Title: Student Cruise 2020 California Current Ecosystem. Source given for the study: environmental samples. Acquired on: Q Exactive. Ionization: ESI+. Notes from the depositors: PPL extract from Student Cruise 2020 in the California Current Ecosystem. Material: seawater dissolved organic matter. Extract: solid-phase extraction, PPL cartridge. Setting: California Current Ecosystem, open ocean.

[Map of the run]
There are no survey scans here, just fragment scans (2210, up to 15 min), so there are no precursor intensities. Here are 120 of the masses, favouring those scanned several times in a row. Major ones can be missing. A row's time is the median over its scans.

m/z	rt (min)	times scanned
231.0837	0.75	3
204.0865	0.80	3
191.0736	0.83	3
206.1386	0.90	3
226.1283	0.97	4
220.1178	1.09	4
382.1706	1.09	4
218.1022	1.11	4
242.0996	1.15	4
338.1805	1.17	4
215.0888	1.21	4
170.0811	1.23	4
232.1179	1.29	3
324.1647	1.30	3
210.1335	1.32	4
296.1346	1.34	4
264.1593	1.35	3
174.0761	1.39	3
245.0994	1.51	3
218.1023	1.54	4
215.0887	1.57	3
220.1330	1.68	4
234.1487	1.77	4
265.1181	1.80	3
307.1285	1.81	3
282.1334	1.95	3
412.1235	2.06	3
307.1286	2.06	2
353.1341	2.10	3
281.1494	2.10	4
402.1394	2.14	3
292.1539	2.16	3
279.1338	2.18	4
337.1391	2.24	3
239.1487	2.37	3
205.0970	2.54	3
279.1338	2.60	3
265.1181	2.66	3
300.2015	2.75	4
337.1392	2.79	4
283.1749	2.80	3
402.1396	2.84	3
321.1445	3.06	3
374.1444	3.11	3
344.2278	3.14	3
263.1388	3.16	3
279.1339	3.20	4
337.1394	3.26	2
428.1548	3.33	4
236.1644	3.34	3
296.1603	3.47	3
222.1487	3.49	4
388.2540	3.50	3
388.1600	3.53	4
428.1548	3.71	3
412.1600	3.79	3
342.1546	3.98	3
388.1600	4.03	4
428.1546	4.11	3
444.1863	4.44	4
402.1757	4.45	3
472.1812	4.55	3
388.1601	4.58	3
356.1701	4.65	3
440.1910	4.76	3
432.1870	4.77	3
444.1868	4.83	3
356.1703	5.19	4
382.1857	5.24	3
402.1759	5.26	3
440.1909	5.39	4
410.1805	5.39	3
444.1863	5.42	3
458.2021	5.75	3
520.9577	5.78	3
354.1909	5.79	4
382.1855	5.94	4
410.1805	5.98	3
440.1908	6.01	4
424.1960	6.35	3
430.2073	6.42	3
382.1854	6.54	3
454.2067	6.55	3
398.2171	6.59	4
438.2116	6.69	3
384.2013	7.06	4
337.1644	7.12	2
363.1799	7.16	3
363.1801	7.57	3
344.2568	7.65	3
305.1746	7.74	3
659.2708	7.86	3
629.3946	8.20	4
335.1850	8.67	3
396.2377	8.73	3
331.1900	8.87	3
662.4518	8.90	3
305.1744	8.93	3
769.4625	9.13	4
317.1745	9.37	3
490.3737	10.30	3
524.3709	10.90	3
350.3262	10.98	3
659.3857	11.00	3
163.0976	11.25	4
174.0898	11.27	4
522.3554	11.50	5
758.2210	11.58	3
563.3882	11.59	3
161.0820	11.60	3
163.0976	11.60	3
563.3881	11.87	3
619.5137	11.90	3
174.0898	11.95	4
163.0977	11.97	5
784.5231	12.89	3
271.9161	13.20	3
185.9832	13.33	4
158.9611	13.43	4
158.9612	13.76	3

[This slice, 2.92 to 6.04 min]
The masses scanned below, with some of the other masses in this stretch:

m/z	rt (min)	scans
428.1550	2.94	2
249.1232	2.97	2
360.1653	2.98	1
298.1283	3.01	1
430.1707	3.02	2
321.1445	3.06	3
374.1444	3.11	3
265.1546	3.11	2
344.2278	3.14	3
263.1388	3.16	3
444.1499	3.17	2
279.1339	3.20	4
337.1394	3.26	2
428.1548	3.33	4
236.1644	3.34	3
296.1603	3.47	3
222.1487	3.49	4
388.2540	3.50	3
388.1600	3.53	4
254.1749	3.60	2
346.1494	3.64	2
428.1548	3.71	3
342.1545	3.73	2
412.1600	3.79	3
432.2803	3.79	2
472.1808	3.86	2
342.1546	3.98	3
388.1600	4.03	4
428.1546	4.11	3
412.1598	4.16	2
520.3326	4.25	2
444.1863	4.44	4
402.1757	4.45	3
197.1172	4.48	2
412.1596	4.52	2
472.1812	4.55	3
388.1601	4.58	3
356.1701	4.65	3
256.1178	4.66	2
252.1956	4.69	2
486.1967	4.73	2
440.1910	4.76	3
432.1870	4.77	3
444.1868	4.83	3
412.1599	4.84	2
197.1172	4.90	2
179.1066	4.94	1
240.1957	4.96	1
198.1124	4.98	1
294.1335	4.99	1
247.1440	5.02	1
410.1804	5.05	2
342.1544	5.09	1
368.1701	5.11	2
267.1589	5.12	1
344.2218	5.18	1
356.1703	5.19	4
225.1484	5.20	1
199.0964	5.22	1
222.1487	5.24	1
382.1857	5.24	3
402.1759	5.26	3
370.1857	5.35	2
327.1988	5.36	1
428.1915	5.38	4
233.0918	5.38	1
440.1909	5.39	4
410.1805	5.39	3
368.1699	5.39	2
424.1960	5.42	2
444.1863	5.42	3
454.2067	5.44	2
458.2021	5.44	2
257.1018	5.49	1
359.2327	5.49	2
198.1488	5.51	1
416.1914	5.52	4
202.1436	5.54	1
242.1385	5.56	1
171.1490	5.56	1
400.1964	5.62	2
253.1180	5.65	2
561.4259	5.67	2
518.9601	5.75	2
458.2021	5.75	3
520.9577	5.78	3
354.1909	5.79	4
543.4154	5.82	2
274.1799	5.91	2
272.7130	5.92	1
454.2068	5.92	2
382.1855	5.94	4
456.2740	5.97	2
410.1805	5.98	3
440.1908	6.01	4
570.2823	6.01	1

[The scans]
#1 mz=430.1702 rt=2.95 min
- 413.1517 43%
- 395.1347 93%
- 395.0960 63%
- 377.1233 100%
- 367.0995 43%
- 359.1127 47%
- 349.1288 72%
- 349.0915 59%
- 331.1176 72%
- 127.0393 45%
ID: C19H28NO10+; most likely C19H24O10 as [M+NH4]+. No structure assigned.
Peaks:
m/z 127.0393 C6H7O3+
m/z 331.1176 C18H19O6+
m/z 349.1288 C18H21O7+
m/z 359.1127 C19H19O7+
m/z 377.1233 C19H21O8+
m/z 395.1347 C19H23O9+

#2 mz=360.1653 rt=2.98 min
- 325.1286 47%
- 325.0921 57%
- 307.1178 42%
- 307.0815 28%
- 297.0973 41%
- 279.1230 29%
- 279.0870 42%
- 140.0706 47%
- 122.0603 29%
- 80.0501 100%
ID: The ion is C16H26NO8+.
Peaks:
m/z 279.0870 C14H15O6+
m/z 279.1230 C15H19O5+
m/z 297.0973 C14H17O7+
m/z 307.1178 C16H19O6+
m/z 325.1286 C16H21O7+

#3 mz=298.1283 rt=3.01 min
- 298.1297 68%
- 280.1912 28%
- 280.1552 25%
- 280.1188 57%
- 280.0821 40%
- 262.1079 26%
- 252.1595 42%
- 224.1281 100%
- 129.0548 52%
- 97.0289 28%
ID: The ion is C14H20NO6+.
Peaks:
m/z 97.0289 C5H5O2+
m/z 129.0548 C6H9O3+
m/z 224.1281 C12H18NO3+
m/z 262.1079 C14H16NO4+
m/z 280.1188 C14H18NO5+
m/z 298.1297 C14H20NO6+ (precursor)

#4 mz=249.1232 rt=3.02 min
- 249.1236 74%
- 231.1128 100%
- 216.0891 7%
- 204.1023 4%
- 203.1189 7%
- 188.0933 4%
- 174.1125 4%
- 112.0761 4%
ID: C13H17N2O3+; most likely C13H16N2O3 as [M+H]+. No structure assigned.
Structure candidates for C13H16N2O3 [M+H]+, most likely first:
CC1=C(N2CC2)C(=O)C(CCO)=C(N2CC2)C1=O (0.07)
Cc1c(CO)c2c(n1C)C(=O)C=C(N(C)C)C2=O (0.07)
none of these (0.86)
Peaks:
m/z 112.0761 C6H10NO+
m/z 203.1189 C12H15N2O+
m/z 231.1128 C13H15N2O2+
m/z 249.1236 C13H17N2O3+ (precursor)

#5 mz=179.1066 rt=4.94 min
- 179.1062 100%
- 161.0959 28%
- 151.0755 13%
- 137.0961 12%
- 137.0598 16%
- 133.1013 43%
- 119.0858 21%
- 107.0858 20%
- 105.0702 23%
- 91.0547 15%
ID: The ion is C11H15O2+.
Peaks:
m/z 91.0547 C7H7+
m/z 105.0702 C8H9+
m/z 107.0858 C8H11+
m/z 119.0858 C9H11+
m/z 133.1013 C10H13+
m/z 137.0598 C8H9O2+
m/z 137.0961 C9H13O+
m/z 151.0755 C9H11O2+
m/z 161.0959 C11H13O+
m/z 179.1062 C11H15O2+ (precursor)

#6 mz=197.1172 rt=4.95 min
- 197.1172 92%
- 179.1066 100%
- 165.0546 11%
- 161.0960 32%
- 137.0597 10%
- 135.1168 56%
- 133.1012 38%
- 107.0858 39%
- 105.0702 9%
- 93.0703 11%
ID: [M+H]+, C11H16O3, CC1(C)CC(O)CC2(C)OC(=O)C=C12, Loliolide [level 2].
Peaks:
m/z 93.0703 C7H9+
m/z 105.0702 C8H9+
m/z 107.0858 C8H11+
m/z 133.1012 C10H13+
m/z 135.1168 C10H15+
m/z 137.0597 C8H9O2+
m/z 161.0960 C11H13O+
m/z 179.1066 C11H15O2+
m/z 197.1172 C11H17O3+ (precursor)

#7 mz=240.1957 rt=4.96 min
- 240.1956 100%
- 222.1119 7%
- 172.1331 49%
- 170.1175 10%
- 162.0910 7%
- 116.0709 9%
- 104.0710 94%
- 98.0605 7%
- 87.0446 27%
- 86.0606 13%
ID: C14H26NO2+; most likely C14H25NO2 as [M+H]+. No structure assigned.
Structure candidates for C14H25NO2 [M+H]+, most likely first:
CC(C)=CCN(CC=C(C)C)CCCC(=O)O (in silico) (0.11)
none of these (0.89)
Peaks:
m/z 86.0606 C4H8NO+
m/z 87.0446 C4H7O2+
m/z 98.0605 C5H8NO+
m/z 104.0710 C4H10NO2+
m/z 116.0709 C5H10NO2+
m/z 170.1175 C9H16NO2+
m/z 172.1331 C9H18NO2+
m/z 240.1956 C14H26NO2+ (precursor)

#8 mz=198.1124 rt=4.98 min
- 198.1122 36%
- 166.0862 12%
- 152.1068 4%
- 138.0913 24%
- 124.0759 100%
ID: C10H16NO3+; most likely C10H15NO3 as [M+H]+. No structure assigned.
Peaks:
m/z 124.0759 C7H10NO+
m/z 138.0913 C8H12NO+
m/z 166.0862 C9H12NO2+
m/z 198.1122 C10H16NO3+ (precursor)

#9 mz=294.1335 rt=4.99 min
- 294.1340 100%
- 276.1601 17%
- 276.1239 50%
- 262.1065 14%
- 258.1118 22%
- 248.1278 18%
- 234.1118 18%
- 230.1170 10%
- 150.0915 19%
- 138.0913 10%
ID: The ion is C15H20NO5+.
Peaks:
m/z 138.0913 C8H12NO+
m/z 150.0915 C9H12NO+
m/z 276.1239 C15H18NO4+
m/z 294.1340 C15H20NO5+ (precursor)

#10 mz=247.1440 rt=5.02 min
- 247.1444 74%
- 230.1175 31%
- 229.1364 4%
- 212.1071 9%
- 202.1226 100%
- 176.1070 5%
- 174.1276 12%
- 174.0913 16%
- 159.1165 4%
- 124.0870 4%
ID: The ion is C14H19N2O2+.
Peaks:
m/z 159.1165 C12H15+
m/z 174.0913 C11H12NO+
m/z 174.1276 C12H16N+
m/z 176.1070 C11H14NO+
m/z 202.1226 C13H16NO+
m/z 212.1071 C14H14NO+
m/z 230.1175 C14H16NO2+
m/z 247.1444 C14H19N2O2+ (precursor)

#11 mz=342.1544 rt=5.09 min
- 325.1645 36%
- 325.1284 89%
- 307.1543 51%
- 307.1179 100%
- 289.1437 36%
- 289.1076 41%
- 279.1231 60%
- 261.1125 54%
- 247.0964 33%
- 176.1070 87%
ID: The ion is C16H24NO7+.
Peaks:
m/z 176.1070 C11H14NO+
m/z 247.0964 C14H15O4+
m/z 261.1125 C15H17O4+
m/z 279.1231 C15H19O5+
m/z 289.1076 C16H17O5+
m/z 307.1179 C16H19O6+
m/z 325.1284 C16H21O7+

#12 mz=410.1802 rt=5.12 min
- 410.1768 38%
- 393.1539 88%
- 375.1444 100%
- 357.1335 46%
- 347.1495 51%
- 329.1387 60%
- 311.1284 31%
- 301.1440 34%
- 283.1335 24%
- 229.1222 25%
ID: C20H28NO8+; most likely C20H24O8 as [M+NH4]+. No structure assigned.
Peaks:
m/z 229.1222 C15H17O2+
m/z 283.1335 C18H19O3+
m/z 301.1440 C18H21O4+
m/z 311.1284 C19H19O4+
m/z 329.1387 C19H21O5+
m/z 347.1495 C19H23O6+
m/z 357.1335 C20H21O6+
m/z 375.1444 C20H23O7+

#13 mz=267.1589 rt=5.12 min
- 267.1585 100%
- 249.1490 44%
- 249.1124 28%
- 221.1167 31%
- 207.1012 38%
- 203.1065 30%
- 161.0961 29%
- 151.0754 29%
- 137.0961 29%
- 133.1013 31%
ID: The ion is C15H23O4+.
Peaks:
m/z 133.1013 C10H13+
m/z 137.0961 C9H13O+
m/z 151.0754 C9H11O2+
m/z 161.0961 C11H13O+
m/z 203.1065 C13H15O2+
m/z 207.1012 C12H15O3+
m/z 249.1490 C15H21O3+
m/z 267.1585 C15H23O4+ (precursor)

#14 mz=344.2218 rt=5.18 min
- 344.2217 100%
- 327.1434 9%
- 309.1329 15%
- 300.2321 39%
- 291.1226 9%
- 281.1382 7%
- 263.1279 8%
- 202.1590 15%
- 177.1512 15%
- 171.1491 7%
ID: The ion is C21H30NO3+.
Peaks:
m/z 177.1512 C12H19N+•
m/z 202.1590 C14H20N+
m/z 300.2321 C20H30NO+
m/z 344.2217 C21H30NO3+ (precursor)

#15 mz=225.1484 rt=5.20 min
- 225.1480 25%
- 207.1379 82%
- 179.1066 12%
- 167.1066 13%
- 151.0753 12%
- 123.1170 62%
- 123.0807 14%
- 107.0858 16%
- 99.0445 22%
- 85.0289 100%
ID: The ion is C13H21O3+.
Peaks:
m/z 85.0289 C4H5O2+
m/z 99.0445 C5H7O2+
m/z 107.0858 C8H11+
m/z 123.0807 C8H11O+
m/z 123.1170 C9H15+
m/z 151.0753 C9H11O2+
m/z 167.1066 C10H15O2+
m/z 179.1066 C11H15O2+
m/z 207.1379 C13H19O2+
m/z 225.1480 C13H21O3+ (precursor)

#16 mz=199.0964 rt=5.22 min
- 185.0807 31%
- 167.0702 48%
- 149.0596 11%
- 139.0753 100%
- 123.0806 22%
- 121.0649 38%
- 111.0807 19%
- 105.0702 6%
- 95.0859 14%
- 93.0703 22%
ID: C10H15O4+; most likely C10H14O4 as [M+H]+. No structure assigned.
Peaks:
m/z 93.0703 C7H9+
m/z 95.0859 C7H11+
m/z 105.0702 C8H9+
m/z 111.0807 C7H11O+
m/z 121.0649 C8H9O+
m/z 123.0806 C8H11O+
m/z 139.0753 C8H11O2+
m/z 149.0596 C9H9O2+
m/z 167.0702 C9H11O3+
m/z 185.0807 C9H13O4+

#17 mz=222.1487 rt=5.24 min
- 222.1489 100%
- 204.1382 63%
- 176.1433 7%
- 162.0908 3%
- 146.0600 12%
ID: The ion is C13H20NO2+.
Peaks:
m/z 176.1433 C12H18N+
m/z 204.1382 C13H18NO+
m/z 222.1489 C13H20NO2+ (precursor)

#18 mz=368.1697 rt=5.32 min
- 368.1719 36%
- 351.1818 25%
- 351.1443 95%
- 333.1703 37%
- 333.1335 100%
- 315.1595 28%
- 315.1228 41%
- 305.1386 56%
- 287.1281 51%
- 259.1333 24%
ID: The ion is C18H26NO7+.
Peaks:
m/z 259.1333 C16H19O3+
m/z 287.1281 C17H19O4+
m/z 305.1386 C17H21O5+
m/z 315.1228 C18H19O5+
m/z 333.1335 C18H21O6+
m/z 351.1443 C18H23O7+
m/z 368.1719 C18H26NO7+ (precursor)

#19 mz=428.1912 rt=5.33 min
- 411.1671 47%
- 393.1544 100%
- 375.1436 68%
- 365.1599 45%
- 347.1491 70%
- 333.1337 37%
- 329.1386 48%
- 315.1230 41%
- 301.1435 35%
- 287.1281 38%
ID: C20H30NO9+; most likely C20H26O9 as [M+NH4]+. No structure assigned.
Peaks:
m/z 287.1281 C17H19O4+
m/z 301.1435 C18H21O4+
m/z 315.1230 C18H19O5+
m/z 329.1386 C19H21O5+
m/z 333.1337 C18H21O6+
m/z 347.1491 C19H23O6+
m/z 365.1599 C19H25O7+
m/z 393.1544 C20H25O8+
m/z 411.1671 C20H27O9+

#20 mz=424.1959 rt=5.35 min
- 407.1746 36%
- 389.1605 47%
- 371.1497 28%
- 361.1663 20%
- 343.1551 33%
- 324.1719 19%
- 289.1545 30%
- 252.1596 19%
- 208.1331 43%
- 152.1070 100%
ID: The ion is C21H30NO8+.
Peaks:
m/z 152.1070 C9H14NO+
m/z 208.1331 C12H18NO2+
m/z 252.1596 C14H22NO3+
m/z 343.1551 C20H23O5+
m/z 361.1663 C20H25O6+
m/z 371.1497 C21H23O6+
m/z 389.1605 C21H25O7+

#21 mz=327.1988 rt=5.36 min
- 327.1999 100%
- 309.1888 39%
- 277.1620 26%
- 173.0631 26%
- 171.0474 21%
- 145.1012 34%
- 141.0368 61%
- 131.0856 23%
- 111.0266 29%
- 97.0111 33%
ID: The ion is C18H31O3S+.
Peaks:
m/z 97.0111 C5H5S+
m/z 111.0266 C6H7S+
m/z 131.0856 C10H11+
m/z 141.0368 C7H9OS+
m/z 145.1012 C11H13+
m/z 171.0474 C8H11O2S+
m/z 173.0631 C8H13O2S+
m/z 277.1620 C17H25OS+
m/z 309.1888 C18H29O2S+
m/z 327.1999 C18H31O3S+ (precursor)

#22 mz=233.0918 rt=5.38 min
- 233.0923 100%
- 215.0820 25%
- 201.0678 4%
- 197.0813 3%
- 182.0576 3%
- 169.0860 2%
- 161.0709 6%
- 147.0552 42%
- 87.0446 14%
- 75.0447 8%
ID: C12H13N2O3+; most likely C12H12N2O3 as [M+H]+. No structure assigned.
Peaks:
m/z 75.0447 C3H7O2+
m/z 87.0446 C4H7O2+
m/z 147.0552 C8H7N2O+
m/z 161.0709 C9H9N2O+
m/z 215.0820 C12H11N2O2+
m/z 233.0923 C12H13N2O3+ (precursor)

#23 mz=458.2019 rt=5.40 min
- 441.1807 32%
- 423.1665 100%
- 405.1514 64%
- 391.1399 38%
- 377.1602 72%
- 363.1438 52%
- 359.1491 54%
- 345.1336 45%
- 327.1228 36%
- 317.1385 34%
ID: C21H32NO10+; most likely C21H28O10 as [M+NH4]+. No structure assigned.
Peaks:
m/z 317.1385 C18H21O5+
m/z 327.1228 C19H19O5+
m/z 345.1336 C19H21O6+
m/z 359.1491 C20H23O6+
m/z 363.1438 C19H23O7+
m/z 377.1602 C20H25O7+
m/z 391.1399 C20H23O8+
m/z 423.1665 C21H27O9+

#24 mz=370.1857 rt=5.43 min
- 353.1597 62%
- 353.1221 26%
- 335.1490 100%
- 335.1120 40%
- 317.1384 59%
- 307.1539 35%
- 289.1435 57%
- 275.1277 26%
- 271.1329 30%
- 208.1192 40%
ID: The ion is C18H28NO7+.
Peaks:
m/z 208.1192 C8H18NO5+
m/z 271.1329 C17H19O3+
m/z 275.1277 C16H19O4+
m/z 289.1435 C17H21O4+
m/z 307.1539 C17H23O5+
m/z 317.1384 C18H21O5+
m/z 335.1490 C18H23O6+
m/z 353.1597 C18H25O7+

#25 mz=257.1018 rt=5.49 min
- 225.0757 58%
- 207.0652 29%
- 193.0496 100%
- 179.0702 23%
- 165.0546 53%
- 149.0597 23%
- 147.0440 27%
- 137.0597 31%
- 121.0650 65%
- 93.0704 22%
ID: C12H17O6+; most likely C12H16O6 as [M+H]+. No structure assigned.
Peaks:
m/z 93.0704 C7H9+
m/z 121.0650 C8H9O+
m/z 137.0597 C8H9O2+
m/z 147.0440 C9H7O2+
m/z 149.0597 C9H9O2+
m/z 165.0546 C9H9O3+
m/z 179.0702 C10H11O3+
m/z 193.0496 C10H9O4+
m/z 207.0652 C11H11O4+
m/z 225.0757 C11H13O5+

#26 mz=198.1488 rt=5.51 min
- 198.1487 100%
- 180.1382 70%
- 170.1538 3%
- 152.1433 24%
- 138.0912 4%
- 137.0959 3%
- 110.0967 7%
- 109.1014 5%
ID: The ion is C11H20NO2+.
Peaks:
m/z 109.1014 C8H13+
m/z 110.0967 C7H12N+
m/z 138.0912 C8H12NO+
m/z 152.1433 C10H18N+
m/z 170.1538 C10H20NO+
m/z 180.1382 C11H18NO+
m/z 198.1487 C11H20NO2+ (precursor)

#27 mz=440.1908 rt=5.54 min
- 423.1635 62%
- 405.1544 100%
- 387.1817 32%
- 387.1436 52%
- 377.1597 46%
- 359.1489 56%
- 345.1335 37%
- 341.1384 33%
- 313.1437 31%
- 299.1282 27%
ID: C21H30NO9+; most likely C21H26O9 as [M+NH4]+. No structure assigned.
Peaks:
m/z 299.1282 C18H19O4+
m/z 313.1437 C19H21O4+
m/z 341.1384 C20H21O5+
m/z 345.1335 C19H21O6+
m/z 359.1489 C20H23O6+
m/z 377.1597 C20H25O7+
m/z 405.1544 C21H25O8+

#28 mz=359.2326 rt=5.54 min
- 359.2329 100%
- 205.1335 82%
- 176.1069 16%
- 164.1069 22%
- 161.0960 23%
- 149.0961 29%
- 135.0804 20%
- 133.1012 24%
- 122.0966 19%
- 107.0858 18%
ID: The ion is C21H31N2O3+.
Peaks:
m/z 107.0858 C8H11+
m/z 122.0966 C8H12N+
m/z 133.1012 C10H13+
m/z 135.0804 C9H11O+
m/z 149.0961 C10H13O+
m/z 161.0960 C11H13O+
m/z 164.1069 C10H14NO+
m/z 176.1069 C11H14NO+
m/z 205.1335 C12H17N2O+
m/z 359.2329 C21H31N2O3+ (precursor)

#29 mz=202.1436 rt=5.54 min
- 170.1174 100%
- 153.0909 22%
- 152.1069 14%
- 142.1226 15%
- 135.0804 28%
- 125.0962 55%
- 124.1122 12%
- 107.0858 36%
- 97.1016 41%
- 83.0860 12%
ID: C10H20NO3+; most likely C10H19NO3 as [M+H]+. No structure assigned. Likely class: Fatty Acyls.
Structure candidates for C10H19NO3 [M+H]+, most likely first:
methyl 9-amino-9-oxononanoate, COC(=O)CCCCCCCC(N)=O (0.42)
10-amino-10-oxodecanoic acid, NC(=O)CCCCCCCCC(=O)O (0.03)
8-amino-3,6-dimethyl-8-oxooctanoic acid, CC(CCC(C)CC(=O)O)CC(N)=O (0.03)
none of these (0.52)
Peaks:
m/z 83.0860 C6H11+
m/z 97.1016 C7H13+
m/z 107.0858 C8H11+
m/z 124.1122 C8H14N+
m/z 125.0962 C8H13O+
m/z 135.0804 C9H11O+
m/z 142.1226 C8H16NO+
m/z 152.1069 C9H14NO+
m/z 153.0909 C9H13O2+
m/z 170.1174 C9H16NO2+

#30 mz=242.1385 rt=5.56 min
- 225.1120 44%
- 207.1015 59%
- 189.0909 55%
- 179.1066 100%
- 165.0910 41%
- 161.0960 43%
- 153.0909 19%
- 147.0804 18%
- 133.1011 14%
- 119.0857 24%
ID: C12H20NO4+; most likely C12H16O4 as [M+NH4]+. No structure assigned.
Peaks:
m/z 119.0857 C9H11+
m/z 133.1011 C10H13+
m/z 147.0804 C10H11O+
m/z 153.0909 C9H13O2+
m/z 161.0960 C11H13O+
m/z 165.0910 C10H13O2+
m/z 179.1066 C11H15O2+
m/z 189.0909 C12H13O2+
m/z 207.1015 C12H15O3+
m/z 225.1120 C12H17O4+

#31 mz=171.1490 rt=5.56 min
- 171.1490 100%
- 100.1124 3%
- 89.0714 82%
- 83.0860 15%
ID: C9H19N2O+; most likely C9H18N2O as [M+H]+. No structure assigned.
Structure candidates for C9H18N2O [M+H]+, most likely first:
2-amino-N-cyclohexylpropanamide, CC(N)C(=O)NC1CCCCC1 (0.08)
2-(methylamino)-N-(1-methylcyclopentyl)acetamide, CNCC(=O)NC1(C)CCCC1 (0.04)
1-Cyclohexyl-3-ethylurea, CCNC(=O)NC1CCCCC1 (0.04)
none of these (0.84)
Peaks:
m/z 83.0860 C6H11+
m/z 89.0714 C3H9N2O+
m/z 171.1490 C9H19N2O+ (precursor)

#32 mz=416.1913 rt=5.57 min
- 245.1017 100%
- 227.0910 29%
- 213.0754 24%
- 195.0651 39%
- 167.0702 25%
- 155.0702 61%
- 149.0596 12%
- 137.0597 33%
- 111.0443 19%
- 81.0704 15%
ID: C19H30NO9+; most likely C19H26O9 as [M+NH4]+. No structure assigned.
Peaks:
m/z 81.0704 C6H9+
m/z 111.0443 C6H7O2+
m/z 137.0597 C8H9O2+
m/z 149.0596 C9H9O2+
m/z 155.0702 C8H11O3+
m/z 167.0702 C9H11O3+
m/z 195.0651 C10H11O4+
m/z 213.0754 C10H13O5+
m/z 245.1017 C11H17O6+

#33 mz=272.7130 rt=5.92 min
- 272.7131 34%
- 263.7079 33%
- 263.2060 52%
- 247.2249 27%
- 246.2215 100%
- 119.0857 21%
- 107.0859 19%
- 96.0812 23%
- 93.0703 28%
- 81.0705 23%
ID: Formula: undetermined. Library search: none.

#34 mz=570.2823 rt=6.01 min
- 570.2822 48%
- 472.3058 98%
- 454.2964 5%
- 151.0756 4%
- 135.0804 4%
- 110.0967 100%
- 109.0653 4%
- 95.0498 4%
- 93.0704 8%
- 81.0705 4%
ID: Fragments with one fitting formula: 110.0967 C7H12N+, 93.0704 C7H9+. Formula candidates: C28H45NO9P+ 0.50. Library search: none.

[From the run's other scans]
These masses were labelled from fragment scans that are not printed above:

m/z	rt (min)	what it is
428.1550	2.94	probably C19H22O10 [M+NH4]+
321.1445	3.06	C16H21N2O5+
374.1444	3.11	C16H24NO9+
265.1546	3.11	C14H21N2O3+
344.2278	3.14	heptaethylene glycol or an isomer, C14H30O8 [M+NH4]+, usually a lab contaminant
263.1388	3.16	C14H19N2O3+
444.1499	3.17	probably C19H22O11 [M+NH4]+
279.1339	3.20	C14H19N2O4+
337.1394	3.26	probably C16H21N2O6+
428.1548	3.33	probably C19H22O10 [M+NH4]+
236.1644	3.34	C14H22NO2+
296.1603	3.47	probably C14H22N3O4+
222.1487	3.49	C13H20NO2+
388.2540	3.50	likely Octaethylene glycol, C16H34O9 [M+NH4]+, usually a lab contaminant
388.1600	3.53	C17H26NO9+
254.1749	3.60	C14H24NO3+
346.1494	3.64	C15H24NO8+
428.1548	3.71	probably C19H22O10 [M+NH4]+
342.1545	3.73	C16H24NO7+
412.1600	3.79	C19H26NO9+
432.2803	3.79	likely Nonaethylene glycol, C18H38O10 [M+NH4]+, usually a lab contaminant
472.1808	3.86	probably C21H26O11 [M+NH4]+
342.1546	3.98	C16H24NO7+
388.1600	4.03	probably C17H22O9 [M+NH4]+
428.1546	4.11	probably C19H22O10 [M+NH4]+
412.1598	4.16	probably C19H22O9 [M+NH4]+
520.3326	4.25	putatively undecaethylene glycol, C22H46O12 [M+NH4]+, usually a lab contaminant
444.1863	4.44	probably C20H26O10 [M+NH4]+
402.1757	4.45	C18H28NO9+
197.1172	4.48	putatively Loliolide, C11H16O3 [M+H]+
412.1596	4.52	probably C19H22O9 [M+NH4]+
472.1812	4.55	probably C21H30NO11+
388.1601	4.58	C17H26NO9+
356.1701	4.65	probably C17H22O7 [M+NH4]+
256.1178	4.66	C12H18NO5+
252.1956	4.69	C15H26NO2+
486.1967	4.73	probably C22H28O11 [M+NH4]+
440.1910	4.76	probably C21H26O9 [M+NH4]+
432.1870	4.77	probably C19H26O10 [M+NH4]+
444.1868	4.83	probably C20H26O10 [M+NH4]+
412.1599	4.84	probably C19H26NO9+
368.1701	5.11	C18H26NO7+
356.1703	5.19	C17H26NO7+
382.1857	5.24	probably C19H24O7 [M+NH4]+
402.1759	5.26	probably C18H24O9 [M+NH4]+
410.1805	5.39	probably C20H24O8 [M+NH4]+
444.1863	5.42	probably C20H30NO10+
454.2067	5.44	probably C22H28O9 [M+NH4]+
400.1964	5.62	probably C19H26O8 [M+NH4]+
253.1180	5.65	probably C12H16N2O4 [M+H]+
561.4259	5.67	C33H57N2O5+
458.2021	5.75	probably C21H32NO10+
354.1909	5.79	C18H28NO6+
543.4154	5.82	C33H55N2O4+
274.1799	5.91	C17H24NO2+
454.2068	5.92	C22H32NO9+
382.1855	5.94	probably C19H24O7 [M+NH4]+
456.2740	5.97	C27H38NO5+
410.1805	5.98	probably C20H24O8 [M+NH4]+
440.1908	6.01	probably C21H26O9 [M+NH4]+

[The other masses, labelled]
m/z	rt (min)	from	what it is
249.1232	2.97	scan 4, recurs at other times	probably C13H16N2O3 [M+H]+ (perhaps background, or a peak's tail)
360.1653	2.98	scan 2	C16H26NO8+
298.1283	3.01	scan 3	C14H20NO6+
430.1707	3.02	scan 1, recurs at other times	probably C19H24O10 [M+NH4]+ (perhaps background, or a peak's tail)
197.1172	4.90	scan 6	putatively Loliolide, C11H16O3 [M+H]+
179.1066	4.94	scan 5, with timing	probably [M+H-H2O]+ of the molecule that gives 197.1172 (putatively Loliolide)
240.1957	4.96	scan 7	probably C14H25NO2 [M+H]+
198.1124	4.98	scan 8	probably C10H15NO3 [M+H]+
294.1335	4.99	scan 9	C15H20NO5+
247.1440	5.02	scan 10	C14H19N2O2+
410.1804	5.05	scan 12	probably C20H24O8 [M+NH4]+
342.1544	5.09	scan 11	C16H24NO7+
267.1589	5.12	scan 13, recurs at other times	C15H23O4+ (perhaps background, or a peak's tail)
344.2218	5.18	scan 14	C21H30NO3+
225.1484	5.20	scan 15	C13H21O3+
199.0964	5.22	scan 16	probably C10H14O4 [M+H]+
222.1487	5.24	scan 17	C13H20NO2+
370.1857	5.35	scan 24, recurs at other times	C18H28NO7+ (perhaps background, or a peak's tail)
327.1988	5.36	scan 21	C18H31O3S+
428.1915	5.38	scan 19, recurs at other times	probably C20H26O9 [M+NH4]+ (perhaps background, or a peak's tail)
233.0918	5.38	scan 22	probably C12H12N2O3 [M+H]+
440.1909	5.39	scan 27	probably C21H26O9 [M+NH4]+
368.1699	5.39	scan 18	C18H26NO7+
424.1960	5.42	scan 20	C21H30NO8+
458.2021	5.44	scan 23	probably C21H28O10 [M+NH4]+
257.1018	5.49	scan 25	probably C12H16O6 [M+H]+
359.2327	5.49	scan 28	C21H31N2O3+
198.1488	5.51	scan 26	C11H20NO2+
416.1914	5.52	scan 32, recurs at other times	probably C19H26O9 [M+NH4]+ (perhaps background, or a peak's tail)
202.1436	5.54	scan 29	probably C10H19NO3 [M+H]+
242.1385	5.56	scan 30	probably C12H16O4 [M+NH4]+
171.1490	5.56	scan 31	probably C9H18N2O [M+H]+
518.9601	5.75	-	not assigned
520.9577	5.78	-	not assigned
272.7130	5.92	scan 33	not assigned
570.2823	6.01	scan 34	not assigned

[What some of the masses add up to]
- At 4.90 min, 2 masses probably come from one molecule, putatively Loliolide (C11H16O3): 197.1172 [M+H]+ and 179.1066 [M+H-H2O]+.